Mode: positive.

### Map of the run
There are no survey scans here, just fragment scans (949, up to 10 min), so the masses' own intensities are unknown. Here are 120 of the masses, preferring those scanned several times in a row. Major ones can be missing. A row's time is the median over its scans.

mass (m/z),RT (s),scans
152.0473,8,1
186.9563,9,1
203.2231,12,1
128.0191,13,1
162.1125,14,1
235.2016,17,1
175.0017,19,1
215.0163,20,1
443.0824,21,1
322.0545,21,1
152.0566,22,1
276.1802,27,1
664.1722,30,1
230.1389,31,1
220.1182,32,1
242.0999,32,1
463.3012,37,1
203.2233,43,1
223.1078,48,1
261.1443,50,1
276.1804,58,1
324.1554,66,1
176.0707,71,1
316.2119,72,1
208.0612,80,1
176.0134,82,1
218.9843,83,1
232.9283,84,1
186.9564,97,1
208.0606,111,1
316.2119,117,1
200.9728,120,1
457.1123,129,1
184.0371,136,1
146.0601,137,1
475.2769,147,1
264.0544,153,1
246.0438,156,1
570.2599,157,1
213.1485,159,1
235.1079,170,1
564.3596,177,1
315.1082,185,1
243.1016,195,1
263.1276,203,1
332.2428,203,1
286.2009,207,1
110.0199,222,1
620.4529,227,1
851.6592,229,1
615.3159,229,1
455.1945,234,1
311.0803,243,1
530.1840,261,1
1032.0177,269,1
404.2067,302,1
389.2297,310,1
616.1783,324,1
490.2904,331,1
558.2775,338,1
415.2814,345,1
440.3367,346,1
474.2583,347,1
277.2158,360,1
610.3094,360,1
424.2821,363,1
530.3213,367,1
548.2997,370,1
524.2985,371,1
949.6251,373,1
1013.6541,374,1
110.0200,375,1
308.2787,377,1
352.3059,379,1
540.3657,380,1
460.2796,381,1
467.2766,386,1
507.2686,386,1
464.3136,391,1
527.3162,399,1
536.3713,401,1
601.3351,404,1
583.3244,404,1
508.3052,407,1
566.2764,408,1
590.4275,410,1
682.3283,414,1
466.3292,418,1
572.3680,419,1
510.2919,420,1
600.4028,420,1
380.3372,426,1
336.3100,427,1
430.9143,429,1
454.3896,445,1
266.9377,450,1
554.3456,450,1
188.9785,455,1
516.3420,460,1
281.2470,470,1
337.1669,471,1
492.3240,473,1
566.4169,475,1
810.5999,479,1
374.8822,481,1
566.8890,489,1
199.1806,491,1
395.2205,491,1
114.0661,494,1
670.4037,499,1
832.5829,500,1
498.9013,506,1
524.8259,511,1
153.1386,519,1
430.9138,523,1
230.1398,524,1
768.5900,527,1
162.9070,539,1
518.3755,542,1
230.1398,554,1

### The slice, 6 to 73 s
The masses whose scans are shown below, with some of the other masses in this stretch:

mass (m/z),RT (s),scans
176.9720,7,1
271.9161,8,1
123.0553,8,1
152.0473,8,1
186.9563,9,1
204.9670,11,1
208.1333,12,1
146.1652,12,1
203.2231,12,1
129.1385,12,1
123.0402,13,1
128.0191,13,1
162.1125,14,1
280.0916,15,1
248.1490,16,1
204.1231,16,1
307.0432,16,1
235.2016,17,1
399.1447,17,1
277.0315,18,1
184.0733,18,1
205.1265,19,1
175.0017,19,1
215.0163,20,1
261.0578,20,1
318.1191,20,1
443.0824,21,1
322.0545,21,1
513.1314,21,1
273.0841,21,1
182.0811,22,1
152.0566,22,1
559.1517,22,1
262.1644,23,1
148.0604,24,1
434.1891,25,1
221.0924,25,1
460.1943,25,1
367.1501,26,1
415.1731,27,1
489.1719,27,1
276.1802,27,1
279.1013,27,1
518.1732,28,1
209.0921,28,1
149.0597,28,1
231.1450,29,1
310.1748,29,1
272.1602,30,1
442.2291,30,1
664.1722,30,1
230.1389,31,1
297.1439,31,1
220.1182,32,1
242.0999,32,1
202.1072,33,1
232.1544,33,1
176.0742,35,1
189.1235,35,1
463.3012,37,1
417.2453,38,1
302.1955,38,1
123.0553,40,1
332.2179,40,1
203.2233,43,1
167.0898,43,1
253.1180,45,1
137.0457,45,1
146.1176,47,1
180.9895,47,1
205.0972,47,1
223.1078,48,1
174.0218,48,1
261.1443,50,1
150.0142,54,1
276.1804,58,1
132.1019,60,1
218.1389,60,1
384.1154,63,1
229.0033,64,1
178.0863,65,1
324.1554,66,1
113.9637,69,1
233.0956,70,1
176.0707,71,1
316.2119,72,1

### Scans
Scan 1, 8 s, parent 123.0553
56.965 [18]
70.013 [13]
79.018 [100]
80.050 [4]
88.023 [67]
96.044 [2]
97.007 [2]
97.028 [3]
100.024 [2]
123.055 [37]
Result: Ion C6H7N2O+, likely [M+H]+ of C6H6N2O; structure open. Likely class: Pyridines and derivatives.
Candidates for C6H6N2O [M+H]+, with the chance of each: Nicotinamide, NC(=O)c1cccnc1 0.42 | other 0.58
Assigned peaks: m/z 79.018 C5H3O+ loss of CH4N2 | m/z 123.055 precursor

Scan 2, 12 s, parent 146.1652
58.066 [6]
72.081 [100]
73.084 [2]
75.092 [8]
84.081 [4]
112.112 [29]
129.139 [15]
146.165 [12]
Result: C7H19N3, seen as [M+H]+. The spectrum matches spermidine, NCCCCNCCCN (MSI level 2). Belongs to Organonitrogen compounds.
Assigned peaks: m/z 58.066 C3H8N+ loss of C4H12N2 | m/z 72.081 C4H10N+ (*CCCCN) | m/z 75.092 C3H11N2+ loss of C4H9N | m/z 129.139 C7H17N2+ loss of NH3 | m/z 146.165 precursor

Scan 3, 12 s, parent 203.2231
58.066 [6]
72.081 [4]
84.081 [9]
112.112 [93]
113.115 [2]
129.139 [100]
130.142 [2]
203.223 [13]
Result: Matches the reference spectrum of Spermine. Formula C10H26N4, ion [M+H]+, structure NCCCNCCCCNCCCN. Class: Organic nitrogen compounds > Organonitrogen compounds.
Assigned peaks: m/z 58.066 C3H8N+ loss of C7H19N3 | m/z 72.081 C4H10N+ loss of C6H17N3 | m/z 84.081 C5H10N+ | m/z 129.139 C7H17N2+ (*CCCCNCCCN) | m/z 203.223 precursor

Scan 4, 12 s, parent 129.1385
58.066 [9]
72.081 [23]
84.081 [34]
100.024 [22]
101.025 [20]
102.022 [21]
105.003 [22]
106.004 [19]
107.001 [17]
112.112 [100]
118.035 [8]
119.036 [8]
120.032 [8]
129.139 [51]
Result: Appears at about the same time as scan 2, and together they fit one molecule, C7H19N3, as [M+H]+ there and [M+H-NH3]+ here. That would make the ion C7H17N2+.
Assigned peaks: m/z 58.066 C3H8N+ loss of C4H9N | m/z 72.081 C4H10N+ loss of C3H7N | m/z 84.081 C5H10N+ loss of C2H7N | m/z 112.112 C7H14N+ loss of NH3 | m/z 129.139 precursor

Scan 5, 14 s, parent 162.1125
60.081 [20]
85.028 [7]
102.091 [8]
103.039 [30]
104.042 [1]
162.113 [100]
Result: The ion is C7H16NO3+.
Assigned peaks: m/z 60.081 C3H10N+ loss of C4H6O3 | m/z 85.028 C4H5O2+ | m/z 102.091 C5H12NO+ loss of C2H4O2 | m/z 103.039 C4H7O3+ loss of C3H9N | m/z 162.113 precursor

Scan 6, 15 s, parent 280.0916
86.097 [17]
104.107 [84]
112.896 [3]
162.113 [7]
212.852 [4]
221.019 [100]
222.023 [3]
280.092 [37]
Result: Glycero-3-phosphocholine, C[N+](C)(C)CCOP(=O)([O-])OCC(O)CO; C8H20NO6P, [M+Na]+. No standard was run. Likely class: Glycerophospholipids.
Candidates for C8H20NO6P [M+Na]+, with the chance of each: Glycero-3-phosphocholine, C[N+](C)(C)CCOP(=O)([O-])OCC(O)CO 0.98 | other 0.02
Assigned peaks: m/z 86.097 C5H12N+ loss of C3H8NaO6P | m/z 104.107 C5H14NO+ choline | m/z 162.113 C7H16NO3+ loss of CH4NaO3P | m/z 221.019 C5H11NaO6P+ (*CCOP(=O)([O-])OCC(O)CO) | m/z 280.092 precursor

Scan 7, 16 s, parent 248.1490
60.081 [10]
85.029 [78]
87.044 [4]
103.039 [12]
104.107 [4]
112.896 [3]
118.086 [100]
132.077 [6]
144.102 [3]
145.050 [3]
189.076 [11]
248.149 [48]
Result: [M+H]+ of CAR 4:0;O, C11H21NO5 (rule-based lipid annotation). The places of the oxygens and of any double bond are not determined.
Assigned peaks: m/z 60.081 C3H10N+ loss of C8H12O5 | m/z 85.029 C4H5O2+ loss of C7H17NO3 | m/z 87.044 C4H7O2+ loss of C7H15NO3 | m/z 103.039 C4H7O3+ loss of C7H15NO2 | m/z 104.107 C5H14NO+ loss of C6H8O4 | m/z 118.086 C5H12NO2+ loss of C6H10O3 | m/z 189.076 C8H13O5+ loss of C3H9N | m/z 248.149 precursor

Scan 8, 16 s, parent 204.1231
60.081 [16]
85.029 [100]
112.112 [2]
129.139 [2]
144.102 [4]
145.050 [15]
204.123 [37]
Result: The ion is C9H18NO4+. Likely class: Carboxylic acids and derivatives.
Assigned peaks: m/z 60.081 C3H10N+ loss of C6H8O4 | m/z 85.029 C4H5O2+ loss of C5H13NO2 | m/z 145.050 C6H9O4+ loss of C3H9N | m/z 204.123 precursor

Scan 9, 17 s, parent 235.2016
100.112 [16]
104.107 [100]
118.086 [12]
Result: Candidate ion formulas, none certain: C11H27N2O3+ 0.71. Under C11H27N2O3+: fragments: 118.086 C5H12NO2+, 104.107 C5H14NO+, 100.112 C6H14N+.

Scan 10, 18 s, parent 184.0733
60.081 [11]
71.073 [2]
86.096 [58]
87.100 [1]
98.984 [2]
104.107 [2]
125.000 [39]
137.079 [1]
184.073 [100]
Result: Level 2: Phosphocholine | C5H15NO4P | [M]+ | C[N+](C)(C)CCOP(=O)(O)O. Compound class: Organic nitrogen compounds / Organonitrogen compounds.
Assigned peaks: m/z 60.081 C3H10N+ protonated trimethylamine | m/z 86.096 C5H12N+ loss of H3PO4 | m/z 98.984 H4O4P+ loss of C5H11N | m/z 104.107 C5H14NO+ choline | m/z 125.000 C2H6O4P+ loss of C3H9N | m/z 184.073 precursor

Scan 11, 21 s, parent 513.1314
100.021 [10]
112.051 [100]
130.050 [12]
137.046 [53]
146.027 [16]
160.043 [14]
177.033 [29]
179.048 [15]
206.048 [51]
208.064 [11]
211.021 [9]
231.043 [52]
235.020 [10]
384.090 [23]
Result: Neutral losses: C5H7NO3 to 384.090. Small ions: 137.046 C5H5N4O+, 130.050 C5H8NO3+, 112.051 C4H6N3O+. Candidate ion formulas, none certain: C17H29N4O10S2+ 0.10.

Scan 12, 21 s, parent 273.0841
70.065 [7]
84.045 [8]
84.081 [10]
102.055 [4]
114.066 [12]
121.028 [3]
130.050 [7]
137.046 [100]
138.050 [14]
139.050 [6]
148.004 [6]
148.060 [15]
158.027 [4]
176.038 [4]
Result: The ion at 137.046 would be the monomer if this is a proton-bound dimer. Small ions: 139.050 C6H7N2O2+, 137.046 C5H5N4O+, 130.050 C5H8NO3+, 114.066 C4H8N3O+, 84.081 C5H10N+, 84.045 C4H6NO+, 70.065 C4H8N+.

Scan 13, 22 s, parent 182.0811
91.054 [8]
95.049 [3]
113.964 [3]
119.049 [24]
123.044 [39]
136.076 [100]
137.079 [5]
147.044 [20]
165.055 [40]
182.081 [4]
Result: C9H11NO3, seen as [M+H]+. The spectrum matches Tyrosine, NC(Cc1ccc(O)cc1)C(=O)O (MSI level 2). Belongs to Carboxylic acids and derivatives.
Assigned peaks: m/z 91.054 C7H7+ loss of C2H5NO3 | m/z 95.049 C6H7O+ loss of C3H5NO2 | m/z 119.049 C8H7O+ loss of CH5NO2 | m/z 123.044 C7H7O2+ loss of C2H5NO | m/z 136.076 C8H10NO+ loss of CH2O2 | m/z 147.044 C9H7O2+ loss of H2O + NH3 | m/z 165.055 C9H9O3+ loss of NH3 | m/z 182.081 precursor

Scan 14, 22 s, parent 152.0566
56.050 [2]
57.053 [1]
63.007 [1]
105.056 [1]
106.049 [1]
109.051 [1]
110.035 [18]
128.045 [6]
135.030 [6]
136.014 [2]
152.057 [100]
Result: The ion is C5H6N5O+. Likely class: Imidazopyrimidines.
Assigned peaks: m/z 56.050 C3H6N+ loss of C2N4O | m/z 109.051 C4H5N4+ loss of HNCO | m/z 110.035 C4H4N3O+ loss of CH2N2 | m/z 135.030 C5H3N4O+ loss of NH3 | m/z 152.057 precursor

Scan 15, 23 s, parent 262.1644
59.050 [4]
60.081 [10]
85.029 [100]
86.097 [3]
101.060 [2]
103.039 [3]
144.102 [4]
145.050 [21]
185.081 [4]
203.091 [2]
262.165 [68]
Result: CAR 5:0;O, C12H23NO5, [M+H]+; acylcarnitine by its class-specific fragments.
Assigned peaks: m/z 60.081 C3H10N+ | m/z 85.029 C4H5O2+ loss of C8H19NO3 | m/z 144.102 C7H14NO2+ loss of C5H10O3 | m/z 145.050 C6H9O4+ loss of C6H15NO | m/z 262.165 precursor

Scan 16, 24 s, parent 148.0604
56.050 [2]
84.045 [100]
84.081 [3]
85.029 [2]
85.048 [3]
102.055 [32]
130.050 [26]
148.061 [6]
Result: Putatively glutamic acid (C5H9NO4, [M+H]+): NC(CCC(=O)O)C(=O)O. (Carboxylic acids and derivatives).
Assigned peaks: m/z 56.050 C3H6N+ loss of C2H4O4 | m/z 84.045 C4H6NO+ loss of CH2O2 + H2O | m/z 85.029 C4H5O2+ loss of CH5NO2 | m/z 102.055 C4H8NO2+ loss of CH2O2 | m/z 130.050 C5H8NO3+ loss of H2O | m/z 148.061 precursor

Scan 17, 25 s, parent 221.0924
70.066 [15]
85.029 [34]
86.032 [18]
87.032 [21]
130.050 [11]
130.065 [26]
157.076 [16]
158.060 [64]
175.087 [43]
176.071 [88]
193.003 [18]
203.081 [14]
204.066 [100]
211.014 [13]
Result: The ion is C11H13N2O3+.
Assigned peaks: m/z 70.066 C4H8N+ loss of C7H5NO3 | m/z 85.029 C4H5O2+ loss of C7H8N2O | m/z 130.050 C5H8NO3+ loss of C6H5N | m/z 130.065 C9H8N+ loss of C2H5NO3 | m/z 157.076 C10H9N2+ loss of CH2O2 + H2O | m/z 158.060 C10H8NO+ loss of CH5NO2 | m/z 175.087 C10H11N2O+ loss of CH2O2 | m/z 176.071 C10H10NO2+ loss of CH3NO | m/z 203.081 C11H11N2O2+ loss of H2O | m/z 204.066 C11H10NO3+ loss of NH3

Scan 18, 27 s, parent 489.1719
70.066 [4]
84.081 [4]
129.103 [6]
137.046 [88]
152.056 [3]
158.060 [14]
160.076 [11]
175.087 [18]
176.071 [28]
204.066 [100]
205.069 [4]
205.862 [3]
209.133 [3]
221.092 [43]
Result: Small ions: 137.046 C5H5N4O+, 129.103 C6H13N2O+.

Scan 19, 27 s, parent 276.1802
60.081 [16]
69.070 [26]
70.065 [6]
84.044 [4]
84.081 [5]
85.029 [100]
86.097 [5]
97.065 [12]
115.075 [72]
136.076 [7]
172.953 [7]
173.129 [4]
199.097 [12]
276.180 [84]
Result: acylcarnitine; CAR 6:0;O; C13H25NO5; [M+H]+.
Assigned peaks: m/z 60.081 C3H10N+ | m/z 69.070 C5H9+ | m/z 70.065 C4H8N+ | m/z 84.081 C5H10N+ loss of C8H16O5 | m/z 85.029 C4H5O2+ loss of C9H21NO3 | m/z 86.097 C5H12N+ loss of C8H14O5 | m/z 97.065 C6H9O+ loss of C7H17NO4 | m/z 115.075 C6H11O2+ loss of C7H15NO3 | m/z 136.076 C8H10NO+ | m/z 199.097 C10H15O4+ | m/z 276.180 precursor

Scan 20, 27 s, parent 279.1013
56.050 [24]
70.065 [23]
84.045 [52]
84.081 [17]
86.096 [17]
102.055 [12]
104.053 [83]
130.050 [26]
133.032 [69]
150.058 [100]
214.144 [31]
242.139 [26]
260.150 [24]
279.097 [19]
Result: [M+H]+ of C10H18N2O5S. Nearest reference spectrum gamma-Glutamylmethionine, CSCCC(NC(=O)CCC(N)C(=O)O)C(=O)O; the fit is partial, so an isomer is as likely. Belongs to Organic acids and derivatives > Carboxylic acids and derivatives.
Assigned peaks: m/z 56.050 C3H6N+ | m/z 84.045 C4H6NO+ loss of C6H13NO4S | m/z 102.055 C4H8NO2+ loss of C6H11NO3S | m/z 104.053 C4H10NS+ loss of C6H9NO5 | m/z 130.050 C5H8NO3+ loss of C5H11NO2S | m/z 133.032 C5H9O2S+ loss of C5H10N2O3 | m/z 150.058 C5H12NO2S+ loss of C5H7NO3

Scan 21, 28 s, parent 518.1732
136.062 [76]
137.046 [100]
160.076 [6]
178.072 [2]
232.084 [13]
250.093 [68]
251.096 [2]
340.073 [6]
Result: Small ions: 137.046 C5H5N4O+, 136.062 C5H6N5+. Often a marker: 136.062 (protonated adenine); isomers are possible. Candidate ion formulas, none certain: C19H28N5O12+ 0.12.

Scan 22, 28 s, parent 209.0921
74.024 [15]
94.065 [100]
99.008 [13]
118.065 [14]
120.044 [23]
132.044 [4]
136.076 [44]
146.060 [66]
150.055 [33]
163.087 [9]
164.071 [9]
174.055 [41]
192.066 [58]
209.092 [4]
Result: Kynurenine, C10H12N2O3, [M+H]+, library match (level 2). SMILES Nc1ccccc1C(=O)CC(N)C(=O)O A positional isomer or stereoisomer could give the same spectrum. Belongs to Organic oxygen compounds > Organooxygen compounds.
Assigned peaks: m/z 74.024 C2H4NO2+ loss of C8H9NO | m/z 94.065 C6H8N+ (*c1ccccc1N) | m/z 99.008 C4H3O3+ loss of C6H10N2 | m/z 118.065 C8H8N+ loss of C2H5NO3 | m/z 120.044 C7H6NO+ (*C(=O)c1ccccc1N) | m/z 132.044 C8H6NO+ loss of C2H7NO2 | m/z 136.076 C8H10NO+ (*CC(=O)c1ccccc1N) | m/z 146.060 C9H8NO+ loss of CH5NO2 | m/z 150.055 C8H8NO2+ loss of C2H5NO | m/z 163.087 C9H11N2O+ loss of CH2O2 | m/z 164.071 C9H10NO2+ loss of CH3NO | m/z 174.055 C10H8NO2+ loss of H2O + NH3 | m/z 192.066 C10H10NO3+ loss of NH3 | m/z 209.092 precursor

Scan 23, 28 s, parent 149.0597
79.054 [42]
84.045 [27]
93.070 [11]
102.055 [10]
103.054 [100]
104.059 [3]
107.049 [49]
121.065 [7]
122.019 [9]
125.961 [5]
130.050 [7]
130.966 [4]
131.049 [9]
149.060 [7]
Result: Ion C9H9O2+, likely [M+H]+ of C9H8O2; structure open.
Assigned peaks: m/z 79.054 C6H7+ loss of C3H2O2 | m/z 93.070 C7H9+ loss of C2O2 | m/z 103.054 C8H7+ loss of CH2O2 | m/z 107.049 C7H7O+ loss of C2H2O | m/z 121.065 C8H9O+ loss of CO | m/z 131.049 C9H7O+ loss of H2O | m/z 149.060 precursor

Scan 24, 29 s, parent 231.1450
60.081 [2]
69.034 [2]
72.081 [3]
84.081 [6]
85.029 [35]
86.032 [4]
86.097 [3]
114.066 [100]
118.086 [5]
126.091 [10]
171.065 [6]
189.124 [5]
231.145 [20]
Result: Ion C9H19N4O3+, likely [M+H]+ of C9H18N4O3; structure open. Likely class: Carboxylic acids and derivatives.
Candidates for C9H18N4O3 [M+H]+, with the chance of each: CC(C)C(NC(=O)CN(C)C(=N)N)C(=O)O 0.23 | CC(NC(=N)N)C(=O)NC(C(=O)O)C(C)C (in silico) 0.08 | other 0.69
Assigned peaks: m/z 84.081 C5H10N+ loss of C4H9N3O3 | m/z 85.029 C4H5O2+ loss of C5H14N4O | m/z 114.066 C4H8N3O+ loss of C5H11NO2 | m/z 118.086 C5H12NO2+ loss of C4H7N3O | m/z 126.091 C7H12NO+ loss of C2H7N3O2 | m/z 189.124 C8H17N2O3+ loss of CH2N2 | m/z 231.145 precursor

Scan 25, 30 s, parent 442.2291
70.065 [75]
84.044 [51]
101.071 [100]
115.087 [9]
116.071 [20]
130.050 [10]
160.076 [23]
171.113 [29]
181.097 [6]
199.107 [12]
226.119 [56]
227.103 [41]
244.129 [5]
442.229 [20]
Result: Ion C19H32N5O7+, likely [M+H]+ of C19H31N5O7; structure open. Likely class: Polypeptides.
Candidates for C19H31N5O7 [M+H]+, with the chance of each: CC(O)C(N)C(=O)N1CCCC1C(=O)NC(CCC(N)=O)C(=O)N1CCCC1C(=O)O (in silico) 0.20 | other 0.80
Assigned peaks: m/z 70.065 C4H8N+ | m/z 84.044 C4H6NO+ | m/z 101.071 C4H9N2O+ | m/z 115.087 C5H11N2O+ | m/z 116.071 C5H10NO2+ | m/z 130.050 C5H8NO3+ | m/z 160.076 C10H10NO+ | m/z 171.113 C8H15N2O2+ | m/z 181.097 C9H13N2O2+ | m/z 199.107 C9H15N2O3+ | m/z 226.119 C10H16N3O3+ | m/z 227.103 C10H15N2O4+ | m/z 244.129 C10H18N3O4+ loss of C9H14N2O3 | m/z 442.229 precursor

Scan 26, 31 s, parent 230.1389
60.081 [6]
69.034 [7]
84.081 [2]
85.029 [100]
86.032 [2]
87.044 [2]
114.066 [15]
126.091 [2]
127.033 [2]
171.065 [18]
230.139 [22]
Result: Lipid: CAR 4:1 (C11H19NO4, [M+H]+). The chain is known only by its carbons and double bonds.
Assigned peaks: m/z 60.081 C3H10N+ loss of C8H10O4 | m/z 69.034 C4H5O+ loss of C7H15NO3 | m/z 85.029 C4H5O2+ loss of C7H15NO2 | m/z 171.065 C8H11O4+ loss of C3H9N | m/z 230.139 precursor

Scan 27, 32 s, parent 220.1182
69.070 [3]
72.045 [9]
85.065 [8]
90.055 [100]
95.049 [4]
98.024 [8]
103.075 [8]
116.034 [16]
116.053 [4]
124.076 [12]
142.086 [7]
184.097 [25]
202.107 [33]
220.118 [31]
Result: Neutral formula C9H17NO5 ([M+H]+); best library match pantothenic acid, SMILES CC(C)(CO)C(O)C(=O)NCCC(=O)O. Belongs to Organic oxygen compounds / Organooxygen compounds.
Assigned peaks: m/z 69.070 C5H9+ loss of C4H9NO5 | m/z 72.045 C3H6NO+ loss of C6H12O4 | m/z 85.065 C5H9O+ loss of C4H9NO4 | m/z 90.055 C3H8NO2+ loss of C6H10O3 | m/z 95.049 C6H7O+ | m/z 98.024 C4H4NO2+ | m/z 103.075 C5H11O2+ (*C(O)C(C)(C)CO) | m/z 116.034 C4H6NO3+ (*C(=O)NCCC(=O)O) | m/z 124.076 C7H10NO+ | m/z 142.086 C7H12NO2+ loss of C2H6O3 | m/z 184.097 C9H14NO3+ loss of 2 H2O | m/z 202.107 C9H16NO4+ loss of H2O | m/z 220.118 precursor

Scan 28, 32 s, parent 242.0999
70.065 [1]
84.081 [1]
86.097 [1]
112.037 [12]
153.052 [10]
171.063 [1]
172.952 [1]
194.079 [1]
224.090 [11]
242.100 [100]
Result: Comes out with scan 27, and together they fit one molecule, C9H17NO5, as [M+H]+ there and [M+Na]+ here. Neutral formula C9H17NO5 ([M+Na]+); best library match pantothenic acid, SMILES CC(C)(CO)C(O)C(=O)NCCC(=O)O. (Organic oxygen compounds > Organooxygen compounds).
Assigned peaks: m/z 112.037 C3H7NNaO2+ loss of C6H10O3 | m/z 153.052 C6H10NaO3+ loss of C3H7NO2 | m/z 171.063 C6H12NaO4+ loss of C3H5NO | m/z 194.079 C8H13NNaO3+ loss of CH4O2 | m/z 224.090 C9H15NNaO4+ loss of H2O | m/z 242.100 precursor

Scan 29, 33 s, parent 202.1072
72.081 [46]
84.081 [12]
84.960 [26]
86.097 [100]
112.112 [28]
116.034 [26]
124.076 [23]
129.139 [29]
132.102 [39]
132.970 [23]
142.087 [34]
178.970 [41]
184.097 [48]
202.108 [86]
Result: Elutes with scan 27, and together they fit one molecule, C9H17NO5, as [M+H]+ there and [M+H-H2O]+ here. The ion is then C9H16NO4+.
Assigned peaks: m/z 72.081 C4H10N+ loss of C5H6O4 | m/z 84.081 C5H10N+ loss of C4H6O4 | m/z 86.097 C5H12N+ loss of C4H4O4 | m/z 112.112 C7H14N+ loss of C2H2O4 | m/z 116.034 C4H6NO3+ loss of C5H10O | m/z 124.076 C7H10NO+ loss of C2H6O3 | m/z 132.102 C6H14NO2+ loss of C3H2O2 | m/z 142.087 C7H12NO2+ loss of C2H4O2 | m/z 184.097 C9H14NO3+ loss of H2O | m/z 202.108 precursor

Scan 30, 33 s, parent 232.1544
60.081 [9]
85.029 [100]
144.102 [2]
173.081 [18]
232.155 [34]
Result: Lipid: CAR 4:0 (C11H21NO4, [M+H]+). The spectrum gives chain length, not branching or attachment site.
Assigned peaks: m/z 60.081 C3H10N+ loss of C8H12O4 | m/z 85.029 C4H5O2+ loss of C7H17NO2 | m/z 173.081 C8H13O4+ loss of C3H9N | m/z 232.155 precursor

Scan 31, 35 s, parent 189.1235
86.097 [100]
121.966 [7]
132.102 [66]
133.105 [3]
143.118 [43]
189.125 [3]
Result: Ion C8H17N2O3+, likely [M+H]+ of C8H16N2O3; structure open. Likely class: Carboxylic acids and derivatives.
Candidates for C8H16N2O3 [M+H]+, with the chance of each: Gly-Ile, CCC(C)C(NC(=O)CN)C(=O)O 0.16 | Gly-Leu, CC(C)CC(NC(=O)CN)C(=O)O 0.12 | other 0.72
Assigned peaks: m/z 86.097 C5H12N+ loss of C3H5NO3 | m/z 132.102 C6H14NO2+ loss of C2H3NO | m/z 143.118 C7H15N2O+ loss of CH2O2 | m/z 189.125 precursor

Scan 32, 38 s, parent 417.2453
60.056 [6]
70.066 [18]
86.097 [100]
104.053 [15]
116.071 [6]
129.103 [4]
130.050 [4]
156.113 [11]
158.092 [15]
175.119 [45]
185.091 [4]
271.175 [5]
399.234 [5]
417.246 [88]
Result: Ion C17H33N6O6+, likely [M+H]+ of C17H32N6O6; structure open. Likely class: Polypeptides.
Assigned peaks: m/z 70.066 C4H8N+ | m/z 86.097 C5H12N+ | m/z 116.071 C5H10NO2+ | m/z 130.050 C5H8NO3+ | m/z 156.113 C7H14N3O+ | m/z 158.092 C6H12N3O2+ | m/z 175.119 C6H15N4O2+ | m/z 399.234 C17H31N6O5+ loss of H2O | m/z 417.246 precursor

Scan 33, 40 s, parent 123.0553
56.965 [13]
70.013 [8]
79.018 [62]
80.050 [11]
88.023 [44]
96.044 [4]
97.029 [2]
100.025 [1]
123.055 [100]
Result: Ion C6H7N2O+, likely [M+H]+ of C6H6N2O; structure open. Likely class: Pyridines and derivatives.
Candidates for C6H6N2O [M+H]+, with the chance of each: Nicotinamide, NC(=O)c1cccnc1 0.42 | other 0.58
Assigned peaks: m/z 79.018 C5H3O+ loss of CH4N2 | m/z 80.050 C5H6N+ loss of HNCO | m/z 96.044 C5H6NO+ loss of HCN | m/z 123.055 precursor

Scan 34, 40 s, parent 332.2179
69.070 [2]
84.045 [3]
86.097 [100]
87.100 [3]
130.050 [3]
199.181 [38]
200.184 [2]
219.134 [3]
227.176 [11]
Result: Ion C15H30N3O5+, likely [M+H]+ of C15H29N3O5; structure open. Likely class: Polypeptides.
Assigned peaks: m/z 86.097 C5H12N+ | m/z 199.181 C11H23N2O+ loss of C4H7NO4 | m/z 227.176 C12H23N2O2+ loss of C3H7NO3

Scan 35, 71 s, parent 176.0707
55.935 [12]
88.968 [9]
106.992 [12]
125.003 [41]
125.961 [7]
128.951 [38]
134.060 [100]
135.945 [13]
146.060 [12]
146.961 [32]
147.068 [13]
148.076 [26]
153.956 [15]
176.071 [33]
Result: Tentative composition C10H10NO2+. The call may need more than this one scan.

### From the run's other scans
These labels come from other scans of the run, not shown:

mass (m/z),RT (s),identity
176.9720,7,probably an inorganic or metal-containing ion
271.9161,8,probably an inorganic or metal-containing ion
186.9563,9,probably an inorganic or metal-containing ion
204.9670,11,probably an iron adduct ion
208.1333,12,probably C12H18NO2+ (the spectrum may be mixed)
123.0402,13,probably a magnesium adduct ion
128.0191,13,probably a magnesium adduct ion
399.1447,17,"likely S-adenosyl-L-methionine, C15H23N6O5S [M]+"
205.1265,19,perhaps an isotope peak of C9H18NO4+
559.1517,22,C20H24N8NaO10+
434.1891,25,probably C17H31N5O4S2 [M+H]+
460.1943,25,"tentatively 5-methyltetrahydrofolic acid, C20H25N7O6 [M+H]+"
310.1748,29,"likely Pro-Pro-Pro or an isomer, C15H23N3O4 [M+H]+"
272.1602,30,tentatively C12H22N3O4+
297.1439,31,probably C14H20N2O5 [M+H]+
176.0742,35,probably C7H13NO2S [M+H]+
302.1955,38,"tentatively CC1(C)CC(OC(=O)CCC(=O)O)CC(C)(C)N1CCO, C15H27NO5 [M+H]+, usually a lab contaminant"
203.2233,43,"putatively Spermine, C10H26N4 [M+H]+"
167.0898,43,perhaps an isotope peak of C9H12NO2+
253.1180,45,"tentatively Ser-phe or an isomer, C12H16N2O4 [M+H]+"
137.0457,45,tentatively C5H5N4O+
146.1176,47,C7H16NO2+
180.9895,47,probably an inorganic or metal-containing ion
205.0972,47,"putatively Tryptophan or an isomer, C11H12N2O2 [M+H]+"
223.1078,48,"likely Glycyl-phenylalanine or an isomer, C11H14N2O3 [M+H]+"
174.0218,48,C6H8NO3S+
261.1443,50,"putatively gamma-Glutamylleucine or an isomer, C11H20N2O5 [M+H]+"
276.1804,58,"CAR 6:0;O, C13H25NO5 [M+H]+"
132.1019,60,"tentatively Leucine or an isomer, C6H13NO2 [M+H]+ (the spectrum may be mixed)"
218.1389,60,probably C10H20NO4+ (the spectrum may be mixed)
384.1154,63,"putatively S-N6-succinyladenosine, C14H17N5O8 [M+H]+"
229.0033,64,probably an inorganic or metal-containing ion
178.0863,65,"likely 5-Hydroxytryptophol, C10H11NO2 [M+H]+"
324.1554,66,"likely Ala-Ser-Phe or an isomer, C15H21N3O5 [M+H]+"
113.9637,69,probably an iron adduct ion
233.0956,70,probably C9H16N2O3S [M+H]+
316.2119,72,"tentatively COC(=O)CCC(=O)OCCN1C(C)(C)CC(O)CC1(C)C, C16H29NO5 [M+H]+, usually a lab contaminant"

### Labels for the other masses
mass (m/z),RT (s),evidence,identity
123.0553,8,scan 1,probably C6H6N2O [M+H]+
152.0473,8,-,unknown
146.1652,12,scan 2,"putatively spermidine, C7H19N3 [M+H]+"
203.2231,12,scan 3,"putatively Spermine, C10H26N4 [M+H]+"
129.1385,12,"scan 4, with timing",probably [M+H-NH3]+ of the molecule that gives 146.1652 (putatively spermidine)
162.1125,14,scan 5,C7H16NO3+
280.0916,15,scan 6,"Glycero-3-phosphocholine, C8H20NO6P [M+Na]+"
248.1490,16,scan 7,"CAR 4:0;O, C11H21NO5 [M+H]+"
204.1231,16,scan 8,C9H18NO4+
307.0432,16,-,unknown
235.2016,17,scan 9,unknown
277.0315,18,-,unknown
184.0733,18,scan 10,"putatively Phosphocholine, C5H15NO4P [M]+"
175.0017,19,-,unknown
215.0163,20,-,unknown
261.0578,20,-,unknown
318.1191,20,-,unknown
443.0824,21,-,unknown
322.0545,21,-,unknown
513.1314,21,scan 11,unknown
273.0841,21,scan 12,unknown
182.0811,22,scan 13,"putatively Tyrosine, C9H11NO3 [M+H]+"
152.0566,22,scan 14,C5H6N5O+
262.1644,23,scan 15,"CAR 5:0;O, C12H23NO5 [M+H]+"
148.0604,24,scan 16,"putatively glutamic acid, C5H9NO4 [M+H]+"
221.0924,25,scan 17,C11H13N2O3+
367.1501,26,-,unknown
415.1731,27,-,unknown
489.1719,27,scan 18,unknown
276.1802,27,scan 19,"CAR 6:0;O, C13H25NO5 [M+H]+"
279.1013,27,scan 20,"tentatively gamma-Glutamylmethionine or an isomer, C10H18N2O5S [M+H]+"
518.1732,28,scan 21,unknown
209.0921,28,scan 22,"putatively Kynurenine, C10H12N2O3 [M+H]+"
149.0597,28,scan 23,probably C9H8O2 [M+H]+
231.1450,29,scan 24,probably C9H18N4O3 [M+H]+
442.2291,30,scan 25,probably C19H31N5O7 [M+H]+
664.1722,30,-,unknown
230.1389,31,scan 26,"CAR 4:1, C11H19NO4 [M+H]+"
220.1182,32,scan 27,"putatively pantothenic acid, C9H17NO5 [M+H]+"
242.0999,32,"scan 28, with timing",probably [M+Na]+ of the molecule that gives 220.1182 (putatively pantothenic acid)
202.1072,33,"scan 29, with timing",probably [M+H-H2O]+ of the molecule that gives 220.1182 (putatively pantothenic acid)
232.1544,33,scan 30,"CAR 4:0, C11H21NO4 [M+H]+"
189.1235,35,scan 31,probably C8H16N2O3 [M+H]+
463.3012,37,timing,probably [2M+H]+ of the molecule that gives 232.1544 (CAR 4:0)
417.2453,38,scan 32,probably C17H32N6O6 [M+H]+
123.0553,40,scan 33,probably C6H6N2O [M+H]+
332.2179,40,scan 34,probably C15H29N3O5 [M+H]+
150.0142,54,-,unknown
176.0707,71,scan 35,tentatively C10H10NO2+

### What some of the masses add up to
- At 12 s, 2 masses probably come from one molecule, putatively spermidine (C7H19N3): 146.1652 [M+H]+ and 129.1385 [M+H-NH3]+.
- At 32 s, 3 masses probably come from one molecule, putatively pantothenic acid (C9H17NO5): 220.1182 [M+H]+, 242.0999 [M+Na]+ and 202.1072 [M+H-H2O]+.
- At 33 s, 2 masses probably come from one molecule, CAR 4:0 (C11H21NO4): 232.1544 [M+H]+ and 463.3012 [2M+H]+.